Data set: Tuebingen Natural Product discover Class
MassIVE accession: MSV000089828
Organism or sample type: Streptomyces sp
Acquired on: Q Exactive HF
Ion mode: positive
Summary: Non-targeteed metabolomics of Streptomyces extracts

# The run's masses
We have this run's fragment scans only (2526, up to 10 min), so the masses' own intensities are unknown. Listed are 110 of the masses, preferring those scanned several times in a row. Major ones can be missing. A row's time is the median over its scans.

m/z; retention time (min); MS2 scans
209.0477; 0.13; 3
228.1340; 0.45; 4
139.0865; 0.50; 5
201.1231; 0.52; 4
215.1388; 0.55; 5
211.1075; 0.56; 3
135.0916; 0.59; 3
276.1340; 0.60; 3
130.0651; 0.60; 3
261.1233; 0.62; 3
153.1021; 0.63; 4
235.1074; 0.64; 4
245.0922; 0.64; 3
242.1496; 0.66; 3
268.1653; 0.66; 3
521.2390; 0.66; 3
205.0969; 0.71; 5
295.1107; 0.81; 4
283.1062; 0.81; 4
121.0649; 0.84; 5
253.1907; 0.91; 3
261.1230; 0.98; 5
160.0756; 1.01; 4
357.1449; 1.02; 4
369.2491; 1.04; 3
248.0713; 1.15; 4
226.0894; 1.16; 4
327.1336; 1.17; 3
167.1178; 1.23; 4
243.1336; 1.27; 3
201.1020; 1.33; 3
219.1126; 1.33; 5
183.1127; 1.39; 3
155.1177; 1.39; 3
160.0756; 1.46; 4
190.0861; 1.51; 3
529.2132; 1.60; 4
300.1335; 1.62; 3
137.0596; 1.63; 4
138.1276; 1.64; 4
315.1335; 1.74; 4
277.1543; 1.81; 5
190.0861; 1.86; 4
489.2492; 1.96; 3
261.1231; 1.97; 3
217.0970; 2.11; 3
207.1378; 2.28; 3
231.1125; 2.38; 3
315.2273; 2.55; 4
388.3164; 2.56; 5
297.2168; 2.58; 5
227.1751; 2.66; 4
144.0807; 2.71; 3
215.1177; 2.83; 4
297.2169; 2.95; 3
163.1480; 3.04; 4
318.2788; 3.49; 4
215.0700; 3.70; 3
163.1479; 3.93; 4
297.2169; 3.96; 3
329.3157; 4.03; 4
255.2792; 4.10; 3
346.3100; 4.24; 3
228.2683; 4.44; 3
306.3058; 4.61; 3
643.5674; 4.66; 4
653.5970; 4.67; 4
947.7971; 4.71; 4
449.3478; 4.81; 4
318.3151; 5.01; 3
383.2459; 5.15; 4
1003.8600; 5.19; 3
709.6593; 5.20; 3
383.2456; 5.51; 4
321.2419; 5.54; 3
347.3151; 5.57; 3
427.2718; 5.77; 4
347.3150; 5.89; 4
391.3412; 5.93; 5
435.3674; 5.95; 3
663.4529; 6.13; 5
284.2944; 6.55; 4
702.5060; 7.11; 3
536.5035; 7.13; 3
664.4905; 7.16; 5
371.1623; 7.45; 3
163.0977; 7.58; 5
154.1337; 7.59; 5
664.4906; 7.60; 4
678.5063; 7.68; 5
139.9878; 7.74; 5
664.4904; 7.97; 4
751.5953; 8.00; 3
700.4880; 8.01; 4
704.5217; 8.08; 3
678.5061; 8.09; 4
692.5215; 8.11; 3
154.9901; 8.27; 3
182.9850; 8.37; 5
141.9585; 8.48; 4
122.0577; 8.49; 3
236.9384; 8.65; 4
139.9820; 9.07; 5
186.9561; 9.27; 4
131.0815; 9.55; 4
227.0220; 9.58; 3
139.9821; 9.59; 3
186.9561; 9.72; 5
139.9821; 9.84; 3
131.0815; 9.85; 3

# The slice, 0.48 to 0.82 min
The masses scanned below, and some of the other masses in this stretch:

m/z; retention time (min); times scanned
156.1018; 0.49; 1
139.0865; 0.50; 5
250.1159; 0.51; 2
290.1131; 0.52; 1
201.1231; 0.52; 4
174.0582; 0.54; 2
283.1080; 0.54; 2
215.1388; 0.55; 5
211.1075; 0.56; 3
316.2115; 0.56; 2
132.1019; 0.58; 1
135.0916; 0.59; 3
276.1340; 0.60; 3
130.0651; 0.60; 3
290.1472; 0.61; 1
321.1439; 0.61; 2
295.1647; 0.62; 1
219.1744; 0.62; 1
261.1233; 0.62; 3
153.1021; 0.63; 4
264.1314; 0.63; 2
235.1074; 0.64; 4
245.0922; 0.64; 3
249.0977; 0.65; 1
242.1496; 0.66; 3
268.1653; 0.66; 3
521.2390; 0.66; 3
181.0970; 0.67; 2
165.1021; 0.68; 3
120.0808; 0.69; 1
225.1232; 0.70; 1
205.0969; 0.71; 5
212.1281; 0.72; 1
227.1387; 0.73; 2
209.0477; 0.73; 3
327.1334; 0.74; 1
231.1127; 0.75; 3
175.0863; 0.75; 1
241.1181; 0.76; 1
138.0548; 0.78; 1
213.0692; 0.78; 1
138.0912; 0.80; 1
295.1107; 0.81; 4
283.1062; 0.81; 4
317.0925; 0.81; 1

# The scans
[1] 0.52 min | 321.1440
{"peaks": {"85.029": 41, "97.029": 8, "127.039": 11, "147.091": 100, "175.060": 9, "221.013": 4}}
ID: Ion C16H21N2O5+, likely [M+H]+ of C16H20N2O5; structure open. Class: Nucleoside and nucleotide analogues.
Assigned peaks: 85.029 = C4H5O2+ | 97.029 = C5H5O2+ | 127.039 = C6H7O3+ | 147.091 = C9H11N2+ | 175.060 = C7H11O5+
Candidates for C16H20N2O5 [M+H]+, with the chance of each: 0.13 CC(=O)OC1C(O)C(CO)OC1n1cnc2cc(C)c(C)cc21 (in silico) | 0.87 not listed

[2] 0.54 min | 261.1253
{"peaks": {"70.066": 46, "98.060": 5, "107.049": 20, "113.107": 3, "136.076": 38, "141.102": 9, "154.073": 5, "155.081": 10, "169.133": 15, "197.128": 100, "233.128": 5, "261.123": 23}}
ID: Small ions: 169.133 C9H17N2O+, 155.081 C7H11N2O2+, 141.102 C7H13N2O+, 107.049 C7H7O+, 98.060 C5H8NO+, 70.066 C4H8N+. Often a marker: 70.066 (proline immonium); isomers are possible. No formula scored well. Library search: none.

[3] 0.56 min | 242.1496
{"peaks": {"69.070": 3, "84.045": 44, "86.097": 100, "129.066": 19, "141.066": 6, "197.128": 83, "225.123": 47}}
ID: Tentatively CC(C)CC1NC(=O)C(CCC(N)=O)NC1=O or a related isomer (C11H19N3O3, [M+H]+). Class: Carboxylic acids and derivatives.
Assigned peaks: 84.045 = C4H6NO+ | 86.097 = C5H12N+ | 129.066 = C5H9N2O2+ | 141.066 = C6H9N2O2+ | 197.128 = C10H17N2O2+ (CH3NO lost) | 225.123 = C11H17N2O3+ (NH3 lost)

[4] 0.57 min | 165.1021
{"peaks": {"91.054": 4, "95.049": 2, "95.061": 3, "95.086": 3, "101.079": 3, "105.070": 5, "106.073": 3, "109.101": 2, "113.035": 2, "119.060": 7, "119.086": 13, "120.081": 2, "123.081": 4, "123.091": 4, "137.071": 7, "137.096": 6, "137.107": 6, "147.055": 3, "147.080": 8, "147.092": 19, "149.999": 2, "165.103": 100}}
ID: The ion is C9H13N2O+.
Assigned peaks: 91.054 = C7H7+ (C2H6N2O lost) | 95.049 = C6H7O+ (C3H6N2 lost) | 95.061 = C5H7N2+ (C4H6O lost) | 95.086 = C7H11+ (C2H2N2O lost) | 105.070 = C8H9+ (CH4N2O lost) | 109.101 = C8H13+ (CN2O lost) | 119.060 = C7H7N2+ (C2H6O lost) | 120.081 = C8H10N+ (CH3NO lost) | 123.081 = C8H11O+ (CH2N2 lost) | 123.091 = C7H11N2+ (C2H2O lost) | 137.071 = C7H9N2O+ (C2H4 lost) | 137.107 = C8H13N2+ (CO lost) | 147.092 = C9H11N2+ (H2O lost) | 165.103 = C9H13N2O+ (precursor)

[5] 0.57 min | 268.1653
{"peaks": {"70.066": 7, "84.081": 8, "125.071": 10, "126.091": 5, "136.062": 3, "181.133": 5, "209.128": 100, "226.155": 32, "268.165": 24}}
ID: Ion C13H22N3O3+, likely [M+H]+ of C13H21N3O3; structure open. Class: Carboxylic acids and derivatives.
Assigned peaks: 70.066 = C4H8N+ | 84.081 = C5H10N+ | 125.071 = C6H9N2O+ | 126.091 = C7H12NO+ | 181.133 = C10H17N2O+ (C3H5NO2 lost) | 209.128 = C11H17N2O2+ (C2H5NO lost) | 226.155 = C11H20N3O2+ (C2H2O lost) | 268.165 = C13H22N3O3+ (precursor)
Candidates for C13H21N3O3 [M+H]+, with the chance of each: 0.21 CC(=O)NCCCCC1NC(=O)C2CCCN2C1=O (in silico) | 0.79 not listed

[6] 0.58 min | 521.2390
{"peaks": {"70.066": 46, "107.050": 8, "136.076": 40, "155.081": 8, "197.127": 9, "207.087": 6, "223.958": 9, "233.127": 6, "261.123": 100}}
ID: The ion is C28H33N4O6+. Class: Carboxylic acids and derivatives.
Assigned peaks: 70.066 = C4H8N+ | 107.050 = C7H7O+ | 136.076 = C8H10NO+ | 155.081 = C7H11N2O2+ | 261.123 = C14H17N2O3+

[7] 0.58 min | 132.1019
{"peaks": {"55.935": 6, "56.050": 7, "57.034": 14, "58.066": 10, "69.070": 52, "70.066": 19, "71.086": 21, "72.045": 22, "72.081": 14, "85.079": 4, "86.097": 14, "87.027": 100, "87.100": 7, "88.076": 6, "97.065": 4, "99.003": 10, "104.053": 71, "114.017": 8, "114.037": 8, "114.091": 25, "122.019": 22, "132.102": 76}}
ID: Ion C6H14NO2+, likely [M+H]+ of C6H13NO2; structure open.

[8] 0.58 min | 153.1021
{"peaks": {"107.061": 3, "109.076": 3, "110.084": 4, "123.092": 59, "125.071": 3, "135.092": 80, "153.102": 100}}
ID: The ion is C8H13N2O+.
Assigned peaks: 123.092 = C7H11N2+ (CH2O lost) | 125.071 = C6H9N2O+ (C2H4 lost) | 135.092 = C8H11N2+ (H2O lost) | 153.102 = C8H13N2O+ (precursor)

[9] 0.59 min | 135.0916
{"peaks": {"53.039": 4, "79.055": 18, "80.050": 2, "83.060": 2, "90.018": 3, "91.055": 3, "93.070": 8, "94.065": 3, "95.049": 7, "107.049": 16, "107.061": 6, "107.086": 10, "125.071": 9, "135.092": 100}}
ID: The ion is C8H11N2+.
Assigned peaks: 53.039 = C4H5+ (C4H6N2 lost) | 79.055 = C6H7+ (C2H4N2 lost) | 80.050 = C5H6N+ (C3H5N lost) | 83.060 = C4H7N2+ (C4H4 lost) | 91.055 = C7H7+ (CH4N2 lost) | 93.070 = C7H9+ (CH2N2 lost) | 94.065 = C6H8N+ (C2H3N lost) | 107.061 = C6H7N2+ (C2H4 lost) | 135.092 = C8H11N2+ (precursor)

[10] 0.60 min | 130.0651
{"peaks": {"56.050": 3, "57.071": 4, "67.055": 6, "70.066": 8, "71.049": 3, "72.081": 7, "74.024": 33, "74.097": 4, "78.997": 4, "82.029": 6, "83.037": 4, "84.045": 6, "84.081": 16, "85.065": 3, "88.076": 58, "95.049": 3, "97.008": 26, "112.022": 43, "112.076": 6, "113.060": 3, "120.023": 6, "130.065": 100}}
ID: The ion is C9H8N+. This scan alone may not settle the call. Some main peaks are unassigned, so the spectrum may be mixed.

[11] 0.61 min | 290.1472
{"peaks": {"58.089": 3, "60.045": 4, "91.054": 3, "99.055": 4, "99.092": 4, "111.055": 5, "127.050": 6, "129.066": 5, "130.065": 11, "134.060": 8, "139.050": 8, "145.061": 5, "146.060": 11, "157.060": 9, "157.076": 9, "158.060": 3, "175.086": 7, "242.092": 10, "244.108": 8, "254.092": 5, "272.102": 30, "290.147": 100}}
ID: Appears at about the same time as scan 5, and together they fit one molecule, C13H21N3O3, as [M+H]+ there and [M+Na]+ here. So this ion is probably C13H21N3NaO3+.
Assigned peaks: 60.045 = C2H6NO+ | 91.054 = C7H7+ | 99.055 = C4H7N2O+ | 99.092 = C5H11N2+ | 111.055 = C5H7N2O+ | 127.050 = C5H7N2O2+ | 129.066 = C5H9N2O2+ | 130.065 = C9H8N+ | 134.060 = C8H8NO+ | 139.050 = C6H7N2O2+ | 145.061 = C5H9N2O3+ | 146.060 = C9H8NO+ | 157.060 = C6H9N2O3+ | 157.076 = C10H9N2+ | 158.060 = C10H8NO+ | 175.086 = C10H11N2O+ | 290.147 = C13H21N3NaO3+ (precursor)

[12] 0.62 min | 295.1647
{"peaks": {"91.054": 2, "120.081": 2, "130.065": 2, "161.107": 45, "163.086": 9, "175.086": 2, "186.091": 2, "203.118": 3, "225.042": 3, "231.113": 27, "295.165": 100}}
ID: Best ion formula, uncertain: C15H23N2O4+. The call may need more than this one scan.
Assigned peaks: 91.054 = C7H7+ | 120.081 = C8H10N+ | 161.107 = C10H13N2+ | 163.086 = C9H11N2O+ | 175.086 = C10H11N2O+ | 186.091 = C12H12NO+ | 203.118 = C12H15N2O+ (C3H8O3 lost) | 231.113 = C13H15N2O2+ | 295.165 = C15H23N2O4+ (precursor)
Candidates for C15H22N2O4 [M+H]+, with the chance of each: 0.16 H-Leu-Tyr-OH, CC(C)CC(N)C(=O)NC(Cc1ccc(O)cc1)C(=O)O | 0.08 Ile-Tyr, CCC(C)C(N)C(=O)NC(Cc1ccc(O)cc1)C(=O)O | 0.76 not listed

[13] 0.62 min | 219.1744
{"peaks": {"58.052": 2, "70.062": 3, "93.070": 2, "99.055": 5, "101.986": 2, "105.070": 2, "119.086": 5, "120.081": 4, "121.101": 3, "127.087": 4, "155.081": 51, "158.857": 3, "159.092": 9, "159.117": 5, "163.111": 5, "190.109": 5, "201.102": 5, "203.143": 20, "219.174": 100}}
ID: The ion is C15H23O+.

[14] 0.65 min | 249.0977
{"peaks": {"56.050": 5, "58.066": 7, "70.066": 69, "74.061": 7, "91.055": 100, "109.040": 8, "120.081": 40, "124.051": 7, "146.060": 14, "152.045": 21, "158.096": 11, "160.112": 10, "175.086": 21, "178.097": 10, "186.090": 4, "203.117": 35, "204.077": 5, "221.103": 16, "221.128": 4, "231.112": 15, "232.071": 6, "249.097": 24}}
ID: Mass differences fit CO to 221.103. Formula candidates: C11H13N4O3+, score 0.95. The first would be C11H12N4O3 as [M+H]+. Under C11H13N4O3+: assigned ions: 221.103 C10H13N4O2+, 204.077 C10H10N3O2+, 178.097 C9H12N3O+, 175.086 C10H11N2O+, 152.045 C6H6N3O2+, 146.060 C9H8NO+, 124.051 C5H6N3O+, 120.081 C8H10N+, 109.040 C5H5N2O+, 91.055 C7H7+, 74.061 C3H8NO+, 70.066 C4H8N+, 58.066 C3H8N+, 56.050 C3H6N+. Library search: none.

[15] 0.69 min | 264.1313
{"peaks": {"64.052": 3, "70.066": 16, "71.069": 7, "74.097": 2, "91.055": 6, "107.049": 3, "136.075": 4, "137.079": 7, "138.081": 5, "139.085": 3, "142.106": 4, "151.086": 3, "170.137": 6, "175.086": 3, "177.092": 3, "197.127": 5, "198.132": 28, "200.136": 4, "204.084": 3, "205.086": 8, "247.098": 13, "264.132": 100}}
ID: Appears at about the same time as scan 3, and together they fit one molecule, C11H19N3O3, as [M+H]+ there and [M+Na]+ here. That would make the ion C11H19N3NaO3+.

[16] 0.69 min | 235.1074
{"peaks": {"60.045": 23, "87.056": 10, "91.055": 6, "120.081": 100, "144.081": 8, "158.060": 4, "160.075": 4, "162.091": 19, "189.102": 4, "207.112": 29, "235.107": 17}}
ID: Tentatively CYCLO(-PHE-SER), O=C1NC(Cc2ccccc2)C(=O)NC1CO or a related isomer (C12H14N2O3, [M+H]+). Class: Carboxylic acids and derivatives.
Assigned peaks: 60.045 = C2H6NO+ | 87.056 = C3H7N2O+ | 91.055 = C7H7+ | 120.081 = C8H10N+ | 144.081 = C10H10N+ (C2H5NO3 lost) | 160.075 = C10H10NO+ (C2H5NO2 lost) | 162.091 = C10H12NO+ (C2H3NO2 lost) | 189.102 = C11H13N2O+ (CH2O2 lost) | 207.112 = C11H15N2O2+ (CO lost) | 235.107 = C12H15N2O3+ (precursor)

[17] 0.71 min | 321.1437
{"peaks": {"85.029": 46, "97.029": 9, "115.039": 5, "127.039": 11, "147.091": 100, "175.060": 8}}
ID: Ion C16H21N2O5+, likely [M+H]+ of C16H20N2O5; structure open. Class: Nucleoside and nucleotide analogues.
Assigned peaks: 85.029 = C4H5O2+ | 97.029 = C5H5O2+ | 115.039 = C5H7O3+ | 127.039 = C6H7O3+ | 147.091 = C9H11N2+ | 175.060 = C7H11O5+
Candidates for C16H20N2O5 [M+H]+, with the chance of each: 0.13 CC(=O)OC1C(O)C(CO)OC1n1cnc2cc(C)c(C)cc21 (in silico) | 0.87 not listed

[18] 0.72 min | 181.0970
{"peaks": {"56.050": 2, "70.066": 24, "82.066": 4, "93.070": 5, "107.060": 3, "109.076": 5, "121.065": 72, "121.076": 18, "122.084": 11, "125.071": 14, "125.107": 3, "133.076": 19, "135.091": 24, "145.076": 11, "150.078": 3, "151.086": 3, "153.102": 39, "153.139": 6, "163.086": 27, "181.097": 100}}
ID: The ion is C9H13N2O2+. May be an in-source fragment.
Assigned peaks: 70.066 = C4H8N+ | 82.066 = C5H8N+ (C4H5NO2 lost) | 93.070 = C7H9+ (C2H4N2O2 lost) | 107.060 = C6H7N2+ (C3H6O2 lost) | 109.076 = C6H9N2+ (C3H4O2 lost) | 121.065 = C8H9O+ (CH4N2O lost) | 121.076 = C7H9N2+ (C2H4O2 lost) | 122.084 = C7H10N2+• | 125.071 = C6H9N2O+ (C3H4O lost) | 133.076 = C8H9N2+ (CH4O2 lost) | 135.091 = C8H11N2+ (CH2O2 lost) | 145.076 = C9H9N2+ (2 H2O lost) | 151.086 = C8H11N2O+ (CH2O lost) | 153.102 = C8H13N2O+ (CO lost) | 163.086 = C9H11N2O+ (H2O lost) | 181.097 = C9H13N2O2+ (precursor)

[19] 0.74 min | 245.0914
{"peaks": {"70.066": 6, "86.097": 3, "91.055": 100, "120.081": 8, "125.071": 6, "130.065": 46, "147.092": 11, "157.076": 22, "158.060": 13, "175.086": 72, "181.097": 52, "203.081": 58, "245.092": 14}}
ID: The ion is C13H13N2O3+. May be an in-source fragment.
Assigned peaks: 70.066 = C4H8N+ | 91.055 = C7H7+ | 120.081 = C8H10N+ | 125.071 = C6H9N2O+ | 130.065 = C9H8N+ | 147.092 = C9H11N2+ (C4H2O3 lost) | 157.076 = C10H9N2+ (C3H4O3 lost) | 158.060 = C10H8NO+ (C3H5NO2 lost) | 175.086 = C10H11N2O+ (C3H2O2 lost) | 203.081 = C11H11N2O2+ (C2H2O lost) | 245.092 = C13H13N2O3+ (precursor)

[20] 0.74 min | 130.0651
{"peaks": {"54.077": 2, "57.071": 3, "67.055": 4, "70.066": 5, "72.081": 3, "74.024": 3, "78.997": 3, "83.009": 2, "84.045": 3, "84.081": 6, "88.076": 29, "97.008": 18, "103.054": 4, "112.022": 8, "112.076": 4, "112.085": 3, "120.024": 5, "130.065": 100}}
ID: The ion is C9H8N+. This scan alone may not settle the call.

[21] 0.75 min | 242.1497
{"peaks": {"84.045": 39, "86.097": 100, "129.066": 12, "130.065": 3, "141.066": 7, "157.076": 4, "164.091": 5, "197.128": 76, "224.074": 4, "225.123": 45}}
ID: Tentatively CC(C)CC1NC(=O)C(CCC(N)=O)NC1=O or a related isomer (C11H19N3O3, [M+H]+). Class: Carboxylic acids and derivatives.
Assigned peaks: 84.045 = C4H6NO+ | 86.097 = C5H12N+ | 129.066 = C5H9N2O2+ | 141.066 = C6H9N2O2+ | 157.076 = C10H9N2+ | 197.128 = C10H17N2O2+ (CH3NO lost) | 225.123 = C11H17N2O3+ (NH3 lost)

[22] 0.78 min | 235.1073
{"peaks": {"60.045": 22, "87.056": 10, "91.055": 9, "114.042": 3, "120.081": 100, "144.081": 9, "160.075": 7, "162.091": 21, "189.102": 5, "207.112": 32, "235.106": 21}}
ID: Tentatively CYCLO(-PHE-SER), O=C1NC(Cc2ccccc2)C(=O)NC1CO or a related isomer (C12H14N2O3, [M+H]+). Class: Carboxylic acids and derivatives.
Assigned peaks: 60.045 = C2H6NO+ | 87.056 = C3H7N2O+ | 91.055 = C7H7+ | 120.081 = C8H10N+ | 144.081 = C10H10N+ (C2H5NO3 lost) | 160.075 = C10H10NO+ (C2H5NO2 lost) | 162.091 = C10H12NO+ (C2H3NO2 lost) | 189.102 = C11H13N2O+ (CH2O2 lost) | 207.112 = C11H15N2O2+ (CO lost) | 235.106 = C12H15N2O3+ (precursor)

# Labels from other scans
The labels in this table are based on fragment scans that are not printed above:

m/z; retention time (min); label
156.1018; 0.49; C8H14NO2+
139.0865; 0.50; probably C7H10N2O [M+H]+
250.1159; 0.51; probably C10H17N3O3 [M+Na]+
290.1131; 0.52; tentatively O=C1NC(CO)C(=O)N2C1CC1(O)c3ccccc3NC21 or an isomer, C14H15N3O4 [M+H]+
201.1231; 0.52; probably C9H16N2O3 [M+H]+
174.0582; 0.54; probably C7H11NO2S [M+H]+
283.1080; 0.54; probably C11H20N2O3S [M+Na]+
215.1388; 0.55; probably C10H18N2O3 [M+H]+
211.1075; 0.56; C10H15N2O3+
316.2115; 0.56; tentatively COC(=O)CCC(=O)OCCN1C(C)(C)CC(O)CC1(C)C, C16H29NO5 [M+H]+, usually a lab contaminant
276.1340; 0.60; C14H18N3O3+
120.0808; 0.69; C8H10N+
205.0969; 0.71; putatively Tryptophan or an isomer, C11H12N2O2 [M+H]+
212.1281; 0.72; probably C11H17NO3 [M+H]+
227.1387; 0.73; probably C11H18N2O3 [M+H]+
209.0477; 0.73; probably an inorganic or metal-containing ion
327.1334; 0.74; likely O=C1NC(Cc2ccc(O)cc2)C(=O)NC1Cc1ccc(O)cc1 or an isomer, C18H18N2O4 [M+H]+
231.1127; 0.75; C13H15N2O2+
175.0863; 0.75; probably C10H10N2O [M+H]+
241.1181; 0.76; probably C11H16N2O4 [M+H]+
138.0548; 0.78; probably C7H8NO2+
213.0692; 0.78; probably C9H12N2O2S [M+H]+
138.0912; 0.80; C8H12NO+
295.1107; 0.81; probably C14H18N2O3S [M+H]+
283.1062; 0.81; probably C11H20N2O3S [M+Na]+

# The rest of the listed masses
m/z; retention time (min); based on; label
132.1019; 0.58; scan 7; probably C6H13NO2 [M+H]+
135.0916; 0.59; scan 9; C8H11N2+
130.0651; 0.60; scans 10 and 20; probably C9H8N+ (the spectrum may be mixed)
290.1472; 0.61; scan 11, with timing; probably [M+Na]+ of the molecule that gives 268.1653 (C13H21N3O3)
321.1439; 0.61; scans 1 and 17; probably C16H20N2O5 [M+H]+
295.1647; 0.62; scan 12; tentatively C15H23N2O4+
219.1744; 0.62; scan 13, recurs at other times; probably C15H23O+ (perhaps background, or a peak's tail)
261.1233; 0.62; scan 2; unassigned
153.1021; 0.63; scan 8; C8H13N2O+
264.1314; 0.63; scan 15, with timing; probably [M+Na]+ of the molecule that gives 242.1496 (tentatively CC(C)CC1NC(=O)C(CCC(N)=O)NC1=O or an isomer)
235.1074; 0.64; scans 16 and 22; tentatively CYCLO(-PHE-SER) or an isomer, C12H14N2O3 [M+H]+
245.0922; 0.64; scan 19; C13H13N2O3+
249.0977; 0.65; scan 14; unassigned
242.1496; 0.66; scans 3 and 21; tentatively CC(C)CC1NC(=O)C(CCC(N)=O)NC1=O or an isomer, C11H19N3O3 [M+H]+
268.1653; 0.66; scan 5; probably C13H21N3O3 [M+H]+
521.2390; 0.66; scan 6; C28H33N4O6+
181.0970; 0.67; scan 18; C9H13N2O2+
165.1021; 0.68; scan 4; C9H13N2O+
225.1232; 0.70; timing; probably [M+H-NH3]+ of the molecule that gives 242.1496 (tentatively CC(C)CC1NC(=O)C(CCC(N)=O)NC1=O or an isomer)
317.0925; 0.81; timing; probably [M+Na]+ of the molecule that gives 295.1107 (C14H18N2O3S)

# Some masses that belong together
- At 0.66 min, 3 masses probably come from one molecule, tentatively CC(C)CC1NC(=O)C(CCC(N)=O)NC1=O or an isomer (C11H19N3O3): 242.1496 [M+H]+, 264.1314 [M+Na]+ and 225.1232 [M+H-NH3]+.
- At 0.66 min, 2 masses probably come from one molecule, C13H21N3O3: 268.1653 [M+H]+ and 290.1472 [M+Na]+.
- At 0.81 min, 2 masses probably come from one molecule, C14H18N2O3S: 295.1107 [M+H]+ and 317.0925 [M+Na]+.